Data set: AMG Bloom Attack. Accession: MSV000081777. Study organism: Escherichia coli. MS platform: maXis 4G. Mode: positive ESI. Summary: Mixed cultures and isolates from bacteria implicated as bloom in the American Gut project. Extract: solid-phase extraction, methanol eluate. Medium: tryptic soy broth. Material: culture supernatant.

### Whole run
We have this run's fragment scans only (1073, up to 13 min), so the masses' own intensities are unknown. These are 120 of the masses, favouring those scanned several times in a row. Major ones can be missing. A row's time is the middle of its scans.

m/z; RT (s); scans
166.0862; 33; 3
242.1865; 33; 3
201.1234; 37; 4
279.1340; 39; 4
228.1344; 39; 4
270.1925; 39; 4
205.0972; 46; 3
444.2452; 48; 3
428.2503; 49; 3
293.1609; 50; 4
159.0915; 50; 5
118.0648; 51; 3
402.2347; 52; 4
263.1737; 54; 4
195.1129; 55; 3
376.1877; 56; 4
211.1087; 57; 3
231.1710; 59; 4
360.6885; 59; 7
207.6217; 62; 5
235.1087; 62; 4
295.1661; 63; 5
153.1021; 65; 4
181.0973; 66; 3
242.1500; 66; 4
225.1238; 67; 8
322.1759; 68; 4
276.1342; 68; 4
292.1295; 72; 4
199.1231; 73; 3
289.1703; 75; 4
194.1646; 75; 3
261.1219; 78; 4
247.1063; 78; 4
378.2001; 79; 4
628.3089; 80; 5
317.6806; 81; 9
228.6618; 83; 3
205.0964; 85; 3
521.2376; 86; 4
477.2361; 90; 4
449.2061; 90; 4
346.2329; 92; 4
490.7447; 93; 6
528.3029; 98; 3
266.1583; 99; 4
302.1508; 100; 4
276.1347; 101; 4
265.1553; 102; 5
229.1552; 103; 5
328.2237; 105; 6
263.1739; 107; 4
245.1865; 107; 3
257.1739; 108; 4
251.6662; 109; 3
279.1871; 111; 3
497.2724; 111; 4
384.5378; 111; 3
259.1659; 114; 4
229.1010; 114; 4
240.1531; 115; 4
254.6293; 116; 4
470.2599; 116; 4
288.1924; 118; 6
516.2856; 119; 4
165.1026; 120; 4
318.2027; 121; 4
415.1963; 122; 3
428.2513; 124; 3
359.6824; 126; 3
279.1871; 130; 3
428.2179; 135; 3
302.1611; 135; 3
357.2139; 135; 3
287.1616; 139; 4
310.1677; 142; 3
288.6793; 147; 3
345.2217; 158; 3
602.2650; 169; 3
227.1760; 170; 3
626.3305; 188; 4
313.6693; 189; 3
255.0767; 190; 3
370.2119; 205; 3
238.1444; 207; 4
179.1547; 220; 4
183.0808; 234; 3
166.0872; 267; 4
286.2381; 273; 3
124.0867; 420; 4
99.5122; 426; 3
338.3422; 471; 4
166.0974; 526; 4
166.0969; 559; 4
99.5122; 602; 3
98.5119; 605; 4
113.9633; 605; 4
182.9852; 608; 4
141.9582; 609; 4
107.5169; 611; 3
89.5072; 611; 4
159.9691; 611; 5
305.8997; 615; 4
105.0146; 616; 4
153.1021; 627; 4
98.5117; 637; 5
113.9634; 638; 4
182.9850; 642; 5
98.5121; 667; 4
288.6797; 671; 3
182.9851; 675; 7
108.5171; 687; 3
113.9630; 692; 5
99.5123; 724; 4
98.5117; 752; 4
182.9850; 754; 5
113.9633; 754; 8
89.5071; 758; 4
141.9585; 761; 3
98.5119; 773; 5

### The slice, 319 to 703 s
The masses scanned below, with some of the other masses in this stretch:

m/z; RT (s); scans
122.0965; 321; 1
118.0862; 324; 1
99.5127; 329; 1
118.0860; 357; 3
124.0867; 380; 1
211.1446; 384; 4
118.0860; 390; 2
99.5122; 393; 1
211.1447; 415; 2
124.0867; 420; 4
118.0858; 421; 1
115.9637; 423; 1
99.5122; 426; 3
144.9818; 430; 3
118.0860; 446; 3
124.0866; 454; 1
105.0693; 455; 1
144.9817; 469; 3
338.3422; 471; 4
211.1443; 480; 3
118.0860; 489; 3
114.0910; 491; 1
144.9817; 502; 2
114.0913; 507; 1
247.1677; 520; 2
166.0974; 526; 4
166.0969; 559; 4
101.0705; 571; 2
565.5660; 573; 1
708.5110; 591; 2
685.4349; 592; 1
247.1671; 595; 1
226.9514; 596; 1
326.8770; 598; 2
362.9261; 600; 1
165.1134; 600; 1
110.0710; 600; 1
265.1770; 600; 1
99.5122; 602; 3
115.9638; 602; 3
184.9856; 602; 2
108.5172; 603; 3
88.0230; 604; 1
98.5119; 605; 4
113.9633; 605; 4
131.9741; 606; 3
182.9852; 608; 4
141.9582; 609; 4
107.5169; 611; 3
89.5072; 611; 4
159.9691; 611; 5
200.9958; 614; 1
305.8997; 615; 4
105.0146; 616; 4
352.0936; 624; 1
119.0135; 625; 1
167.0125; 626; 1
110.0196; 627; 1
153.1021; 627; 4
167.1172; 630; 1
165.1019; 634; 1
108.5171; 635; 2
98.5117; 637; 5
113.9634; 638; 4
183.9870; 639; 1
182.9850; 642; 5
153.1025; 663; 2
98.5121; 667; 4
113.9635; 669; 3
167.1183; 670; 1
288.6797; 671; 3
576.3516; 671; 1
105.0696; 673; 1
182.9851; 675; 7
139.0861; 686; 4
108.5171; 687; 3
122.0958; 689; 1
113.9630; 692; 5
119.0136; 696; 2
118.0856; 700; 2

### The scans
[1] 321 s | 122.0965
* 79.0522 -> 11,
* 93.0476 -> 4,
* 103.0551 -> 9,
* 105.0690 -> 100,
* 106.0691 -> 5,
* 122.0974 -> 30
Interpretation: Ion formula C8H12N+; adduct and structure open. This scan alone may not settle the call.
Peaks: 122.0974 = C8H12N+ precursor; 105.0690 = C8H9+ loss of NH3

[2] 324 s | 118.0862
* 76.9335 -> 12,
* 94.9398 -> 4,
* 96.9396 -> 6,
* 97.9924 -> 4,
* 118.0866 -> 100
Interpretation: Ion formula probably C5H12NO2+.

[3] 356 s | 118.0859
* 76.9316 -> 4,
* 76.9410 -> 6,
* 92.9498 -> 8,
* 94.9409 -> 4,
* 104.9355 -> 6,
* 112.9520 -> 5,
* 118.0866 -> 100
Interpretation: Ion formula probably C5H12NO2+.

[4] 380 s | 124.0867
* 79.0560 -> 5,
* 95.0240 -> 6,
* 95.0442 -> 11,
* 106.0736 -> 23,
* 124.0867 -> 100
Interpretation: Ion formula probably C6H10N3+.

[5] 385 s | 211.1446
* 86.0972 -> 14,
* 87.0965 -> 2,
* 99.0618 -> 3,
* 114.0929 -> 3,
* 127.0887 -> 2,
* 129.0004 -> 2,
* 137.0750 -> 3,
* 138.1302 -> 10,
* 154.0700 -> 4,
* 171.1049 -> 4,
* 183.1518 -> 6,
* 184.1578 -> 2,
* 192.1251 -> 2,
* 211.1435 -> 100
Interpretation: Tentatively Cyclo(proline-leucine), CC(C)CC1NC(=O)C2CCCN2C1=O or a related isomer (C11H18N2O2, [M+H]+).

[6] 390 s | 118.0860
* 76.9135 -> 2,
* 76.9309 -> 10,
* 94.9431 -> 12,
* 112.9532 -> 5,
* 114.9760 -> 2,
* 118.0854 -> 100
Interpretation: Ion formula probably C5H12NO2+. This scan alone may not settle the call.

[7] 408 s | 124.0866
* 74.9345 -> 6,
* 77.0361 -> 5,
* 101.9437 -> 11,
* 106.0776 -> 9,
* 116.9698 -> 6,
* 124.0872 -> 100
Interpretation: Ion formula probably C6H10N3+.

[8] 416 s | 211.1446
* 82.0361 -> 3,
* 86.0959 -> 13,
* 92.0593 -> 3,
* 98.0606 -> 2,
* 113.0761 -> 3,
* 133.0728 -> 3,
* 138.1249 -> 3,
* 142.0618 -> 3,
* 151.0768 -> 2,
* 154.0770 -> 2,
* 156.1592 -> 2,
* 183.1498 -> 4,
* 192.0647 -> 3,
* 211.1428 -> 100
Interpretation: Likely formula C11H18N2O2 ([M+H]+, ion C11H19N2O2+).

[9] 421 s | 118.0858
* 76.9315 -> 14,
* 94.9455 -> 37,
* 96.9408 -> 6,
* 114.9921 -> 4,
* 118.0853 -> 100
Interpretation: Ion formula probably C5H12NO2+.

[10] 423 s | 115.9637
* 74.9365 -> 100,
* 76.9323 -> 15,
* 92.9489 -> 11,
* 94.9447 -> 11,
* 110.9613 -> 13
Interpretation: Reads as inorganic or metal-containing ion. This scan alone may not settle the call.

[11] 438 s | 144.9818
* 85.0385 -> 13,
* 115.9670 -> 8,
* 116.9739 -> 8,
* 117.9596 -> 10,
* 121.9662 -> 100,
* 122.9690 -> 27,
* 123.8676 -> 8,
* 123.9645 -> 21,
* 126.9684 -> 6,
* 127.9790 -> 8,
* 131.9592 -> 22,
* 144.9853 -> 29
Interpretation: Reads as inorganic or metal-containing ion.

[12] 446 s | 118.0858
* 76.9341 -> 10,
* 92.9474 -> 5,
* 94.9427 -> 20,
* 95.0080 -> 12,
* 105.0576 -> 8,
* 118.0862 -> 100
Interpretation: Ion formula probably C5H12NO2+.

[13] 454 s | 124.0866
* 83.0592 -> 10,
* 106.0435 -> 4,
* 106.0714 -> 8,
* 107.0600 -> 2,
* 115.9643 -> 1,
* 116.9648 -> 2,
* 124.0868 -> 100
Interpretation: Ion formula C6H10N3+; adduct and structure open. This scan alone may not settle the call.

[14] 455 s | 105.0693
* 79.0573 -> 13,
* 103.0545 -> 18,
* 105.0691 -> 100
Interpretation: Ion formula C8H9+; adduct and structure open.

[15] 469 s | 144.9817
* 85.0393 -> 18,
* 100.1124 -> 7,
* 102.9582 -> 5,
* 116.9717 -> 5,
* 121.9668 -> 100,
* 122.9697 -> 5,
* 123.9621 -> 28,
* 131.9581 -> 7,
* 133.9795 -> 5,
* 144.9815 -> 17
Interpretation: Reads as inorganic or metal-containing ion.

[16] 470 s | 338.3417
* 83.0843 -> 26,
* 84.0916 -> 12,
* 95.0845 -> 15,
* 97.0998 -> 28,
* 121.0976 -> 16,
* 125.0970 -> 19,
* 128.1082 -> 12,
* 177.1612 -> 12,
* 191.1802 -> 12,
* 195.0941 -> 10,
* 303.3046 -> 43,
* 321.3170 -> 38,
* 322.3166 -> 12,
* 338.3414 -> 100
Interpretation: Likely the lipid FA 22:1 amide (C22H43NO, [M+H]+).
Peaks: 338.3414 = C22H44NO+ precursor; 321.3170 = C22H41O+ loss of NH3; 303.3046 = C22H39+ loss of H2O + NH3; 128.1082 = C7H14NO+; 125.0970 = C8H13O+; 97.0998 = C7H13+; 95.0845 = C7H11+; 83.0843 = C6H11+

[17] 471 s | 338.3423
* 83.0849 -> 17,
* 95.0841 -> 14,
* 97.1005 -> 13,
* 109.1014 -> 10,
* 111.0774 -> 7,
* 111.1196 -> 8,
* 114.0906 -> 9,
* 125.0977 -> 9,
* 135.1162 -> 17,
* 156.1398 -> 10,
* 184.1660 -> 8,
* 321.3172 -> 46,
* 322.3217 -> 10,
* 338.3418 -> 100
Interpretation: A weak lead: FA 22:1 amide, C22H43NO, [M+H]+.
Peaks: 338.3418 = C22H44NO+ precursor; 321.3172 = C22H41O+ loss of NH3; 135.1162 = C10H15+; 114.0906 = C6H12NO+; 109.1014 = C8H13+; 97.1005 = C7H13+; 95.0841 = C7H11+; 83.0849 = C6H11+

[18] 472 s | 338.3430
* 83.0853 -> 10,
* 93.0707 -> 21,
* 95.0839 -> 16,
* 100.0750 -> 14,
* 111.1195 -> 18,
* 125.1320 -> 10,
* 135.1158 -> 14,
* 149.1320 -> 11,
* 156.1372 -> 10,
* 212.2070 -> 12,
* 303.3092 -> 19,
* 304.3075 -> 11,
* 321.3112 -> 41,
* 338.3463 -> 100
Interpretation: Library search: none. No confident formula. Small ions: 125.1320 C9H17+, 93.0707 C7H9+, 83.0853 C6H11+.

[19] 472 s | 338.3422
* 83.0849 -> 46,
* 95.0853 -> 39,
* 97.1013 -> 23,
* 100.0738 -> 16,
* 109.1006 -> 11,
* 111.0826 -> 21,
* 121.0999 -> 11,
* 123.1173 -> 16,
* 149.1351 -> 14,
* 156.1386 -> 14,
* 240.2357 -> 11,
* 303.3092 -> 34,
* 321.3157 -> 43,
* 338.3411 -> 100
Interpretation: Likely the lipid FA 22:1 amide (C22H43NO, [M+H]+).
Peaks: 338.3411 = C22H44NO+ precursor; 321.3157 = C22H41O+ loss of NH3; 156.1386 = C9H18NO+ loss of C13H26; 123.1173 = C9H15+; 121.0999 = C9H13+; 109.1006 = C8H13+; 97.1013 = C7H13+; 95.0853 = C7H11+; 83.0849 = C6H11+

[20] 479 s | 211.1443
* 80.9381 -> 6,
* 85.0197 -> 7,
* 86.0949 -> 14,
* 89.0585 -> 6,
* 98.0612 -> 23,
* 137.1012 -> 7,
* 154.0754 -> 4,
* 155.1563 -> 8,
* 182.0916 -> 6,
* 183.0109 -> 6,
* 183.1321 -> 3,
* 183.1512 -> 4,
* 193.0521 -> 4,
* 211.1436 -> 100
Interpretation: Likely formula C11H18N2O2 ([M+H]+, ion C11H19N2O2+).

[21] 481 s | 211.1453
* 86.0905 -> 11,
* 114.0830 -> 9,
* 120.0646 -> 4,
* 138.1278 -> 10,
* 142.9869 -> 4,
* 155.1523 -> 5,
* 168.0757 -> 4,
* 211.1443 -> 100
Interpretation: Ion formula C11H19N2O2+; adduct and structure open. This scan alone may not settle the call.

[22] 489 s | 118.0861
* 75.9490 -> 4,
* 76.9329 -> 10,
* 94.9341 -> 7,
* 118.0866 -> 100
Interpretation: Ion formula probably C5H12NO2+.

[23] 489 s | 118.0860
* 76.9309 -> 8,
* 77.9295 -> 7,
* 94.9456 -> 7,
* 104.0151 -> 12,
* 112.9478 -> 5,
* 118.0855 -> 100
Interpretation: Ion formula probably C5H12NO2+. This scan alone may not settle the call.

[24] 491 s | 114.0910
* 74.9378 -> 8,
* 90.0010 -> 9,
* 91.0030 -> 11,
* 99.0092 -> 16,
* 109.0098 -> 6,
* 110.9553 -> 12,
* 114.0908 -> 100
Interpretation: Ion formula probably C6H12NO+.

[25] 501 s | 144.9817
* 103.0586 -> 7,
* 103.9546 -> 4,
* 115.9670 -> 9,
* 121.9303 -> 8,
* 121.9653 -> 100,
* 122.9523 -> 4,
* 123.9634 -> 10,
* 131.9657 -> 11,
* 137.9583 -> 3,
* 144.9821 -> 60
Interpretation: Reads as inorganic or metal-containing ion.

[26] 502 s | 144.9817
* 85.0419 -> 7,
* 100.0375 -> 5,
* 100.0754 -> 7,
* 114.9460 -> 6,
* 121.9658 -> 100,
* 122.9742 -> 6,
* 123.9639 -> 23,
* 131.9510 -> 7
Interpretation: Ion formula probably C2H7ClO3P+. Much of the strong signal is not assigned to this ion.

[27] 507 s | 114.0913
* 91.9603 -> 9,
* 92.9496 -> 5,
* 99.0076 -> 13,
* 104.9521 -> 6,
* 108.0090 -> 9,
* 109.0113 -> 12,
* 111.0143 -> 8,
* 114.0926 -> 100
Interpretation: Ion formula probably C6H12NO+.

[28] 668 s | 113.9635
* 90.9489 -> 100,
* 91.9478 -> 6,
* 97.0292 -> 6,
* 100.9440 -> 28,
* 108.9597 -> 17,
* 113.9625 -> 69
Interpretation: Reads as inorganic or metal-containing ion.

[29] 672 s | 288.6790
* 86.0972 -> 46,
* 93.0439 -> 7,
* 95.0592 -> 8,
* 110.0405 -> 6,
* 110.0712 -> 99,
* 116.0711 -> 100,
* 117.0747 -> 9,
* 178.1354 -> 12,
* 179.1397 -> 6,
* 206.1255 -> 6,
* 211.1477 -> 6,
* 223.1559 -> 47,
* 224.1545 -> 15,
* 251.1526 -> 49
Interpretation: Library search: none. No confident formula. Small ions: 86.0972 C5H12N+.

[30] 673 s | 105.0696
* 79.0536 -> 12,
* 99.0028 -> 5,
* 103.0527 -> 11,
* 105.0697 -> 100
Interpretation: Ion formula C8H9+; adduct and structure open.

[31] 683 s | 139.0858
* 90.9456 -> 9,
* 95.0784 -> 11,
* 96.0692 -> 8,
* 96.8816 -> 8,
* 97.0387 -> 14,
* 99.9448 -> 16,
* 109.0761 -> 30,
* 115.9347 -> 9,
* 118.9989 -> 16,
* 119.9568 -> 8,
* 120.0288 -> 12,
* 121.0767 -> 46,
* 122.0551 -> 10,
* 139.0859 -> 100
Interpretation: Ion formula C7H11N2O+; adduct and structure open. This scan alone may not settle the call.

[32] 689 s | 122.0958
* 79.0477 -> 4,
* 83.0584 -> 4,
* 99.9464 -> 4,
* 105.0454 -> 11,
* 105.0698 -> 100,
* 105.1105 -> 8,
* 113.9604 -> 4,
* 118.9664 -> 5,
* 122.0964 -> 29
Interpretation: Ion formula C8H12N+; adduct and structure open. This scan alone may not settle the call.
Peaks: 122.0964 = C8H12N+ precursor; 105.0698 = C8H9+ loss of NH3

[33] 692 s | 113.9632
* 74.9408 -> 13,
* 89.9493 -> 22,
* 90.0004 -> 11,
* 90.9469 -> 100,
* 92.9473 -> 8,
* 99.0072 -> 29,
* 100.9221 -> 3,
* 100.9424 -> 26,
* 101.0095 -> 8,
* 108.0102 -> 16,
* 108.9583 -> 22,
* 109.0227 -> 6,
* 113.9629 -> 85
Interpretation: Reads as inorganic or metal-containing ion.

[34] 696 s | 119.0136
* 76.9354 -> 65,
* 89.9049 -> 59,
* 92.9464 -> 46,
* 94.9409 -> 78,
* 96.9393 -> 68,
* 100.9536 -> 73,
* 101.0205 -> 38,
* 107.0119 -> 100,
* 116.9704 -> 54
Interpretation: Reads as inorganic or metal-containing ion. This scan alone may not settle the call.

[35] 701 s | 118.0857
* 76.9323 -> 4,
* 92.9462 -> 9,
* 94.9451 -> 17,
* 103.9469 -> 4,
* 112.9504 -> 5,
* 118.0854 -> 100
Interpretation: Ion formula probably C5H12NO2+.

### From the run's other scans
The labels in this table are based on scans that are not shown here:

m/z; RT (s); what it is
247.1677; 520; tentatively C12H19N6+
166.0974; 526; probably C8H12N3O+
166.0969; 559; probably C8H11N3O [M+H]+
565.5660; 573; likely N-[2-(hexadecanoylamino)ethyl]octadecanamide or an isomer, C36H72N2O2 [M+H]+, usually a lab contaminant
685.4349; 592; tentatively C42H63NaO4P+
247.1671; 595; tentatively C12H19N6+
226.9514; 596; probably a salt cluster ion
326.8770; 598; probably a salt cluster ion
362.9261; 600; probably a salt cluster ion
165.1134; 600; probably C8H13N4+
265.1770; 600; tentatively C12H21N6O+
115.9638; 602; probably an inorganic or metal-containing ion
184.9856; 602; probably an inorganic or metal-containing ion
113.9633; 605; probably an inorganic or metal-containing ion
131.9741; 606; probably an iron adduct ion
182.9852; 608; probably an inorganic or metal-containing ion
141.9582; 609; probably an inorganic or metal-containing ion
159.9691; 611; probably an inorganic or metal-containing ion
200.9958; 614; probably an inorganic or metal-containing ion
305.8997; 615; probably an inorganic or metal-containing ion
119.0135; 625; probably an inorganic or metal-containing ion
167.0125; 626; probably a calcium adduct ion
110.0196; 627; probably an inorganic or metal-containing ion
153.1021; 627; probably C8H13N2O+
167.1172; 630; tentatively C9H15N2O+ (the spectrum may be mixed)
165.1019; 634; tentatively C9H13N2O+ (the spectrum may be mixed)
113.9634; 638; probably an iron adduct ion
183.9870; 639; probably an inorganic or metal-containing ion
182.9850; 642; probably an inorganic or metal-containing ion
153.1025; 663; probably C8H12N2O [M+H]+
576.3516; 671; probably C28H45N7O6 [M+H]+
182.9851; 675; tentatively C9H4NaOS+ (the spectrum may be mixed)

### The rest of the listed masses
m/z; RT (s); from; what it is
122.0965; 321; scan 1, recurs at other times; probably C8H12N+ (perhaps background, or a peak's tail)
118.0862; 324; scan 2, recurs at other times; tentatively C5H12NO2+ (perhaps background, or a peak's tail)
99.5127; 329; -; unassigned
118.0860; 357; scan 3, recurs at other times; tentatively C5H12NO2+ (perhaps background, or a peak's tail)
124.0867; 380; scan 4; tentatively C6H10N3+
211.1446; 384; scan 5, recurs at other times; tentatively Cyclo(proline-leucine) or an isomer, C11H18N2O2 [M+H]+ (perhaps background, or a peak's tail)
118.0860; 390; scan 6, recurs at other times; tentatively C5H12NO2+ (perhaps background, or a peak's tail)
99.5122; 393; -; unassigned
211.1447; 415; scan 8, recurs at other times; probably C11H18N2O2 [M+H]+ (perhaps background, or a peak's tail)
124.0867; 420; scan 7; tentatively C6H10N3+
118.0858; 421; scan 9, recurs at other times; tentatively C5H12NO2+ (perhaps background, or a peak's tail)
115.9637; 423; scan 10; probably an inorganic or metal-containing ion
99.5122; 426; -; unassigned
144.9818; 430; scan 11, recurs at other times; probably an inorganic or metal-containing ion (perhaps background, or a peak's tail)
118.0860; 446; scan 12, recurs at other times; tentatively C5H12NO2+ (perhaps background, or a peak's tail)
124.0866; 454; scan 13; probably C6H10N3+
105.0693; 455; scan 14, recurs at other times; probably C8H9+ (perhaps background, or a peak's tail)
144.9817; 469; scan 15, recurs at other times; probably an inorganic or metal-containing ion (perhaps background, or a peak's tail)
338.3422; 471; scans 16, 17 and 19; likely FA 22:1 amide, C22H43NO [M+H]+, usually a lab contaminant
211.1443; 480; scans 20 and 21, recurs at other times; probably C11H18N2O2 [M+H]+ (perhaps background, or a peak's tail)
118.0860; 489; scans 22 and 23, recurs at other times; tentatively C5H12NO2+ (perhaps background, or a peak's tail)
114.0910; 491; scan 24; tentatively C6H12NO+
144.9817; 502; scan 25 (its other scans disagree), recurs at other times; probably an inorganic or metal-containing ion (perhaps background, or a peak's tail)
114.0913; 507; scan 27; tentatively C6H12NO+
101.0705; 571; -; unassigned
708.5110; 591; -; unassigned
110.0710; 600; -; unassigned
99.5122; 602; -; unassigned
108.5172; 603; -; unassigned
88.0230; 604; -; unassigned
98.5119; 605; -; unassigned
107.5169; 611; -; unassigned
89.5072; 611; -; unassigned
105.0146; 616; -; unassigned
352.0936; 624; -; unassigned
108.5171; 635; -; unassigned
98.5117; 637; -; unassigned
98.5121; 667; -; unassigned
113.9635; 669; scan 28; probably an inorganic or metal-containing ion
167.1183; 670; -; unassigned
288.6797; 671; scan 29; unassigned
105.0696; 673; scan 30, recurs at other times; probably C8H9+ (perhaps background, or a peak's tail)
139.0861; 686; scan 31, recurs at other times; probably C7H11N2O+ (perhaps background, or a peak's tail)
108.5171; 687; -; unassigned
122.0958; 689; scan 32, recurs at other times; probably C8H12N+ (perhaps background, or a peak's tail)
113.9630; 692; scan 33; probably an inorganic or metal-containing ion
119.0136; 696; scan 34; probably an inorganic or metal-containing ion
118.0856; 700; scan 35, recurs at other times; tentatively C5H12NO2+ (perhaps background, or a peak's tail)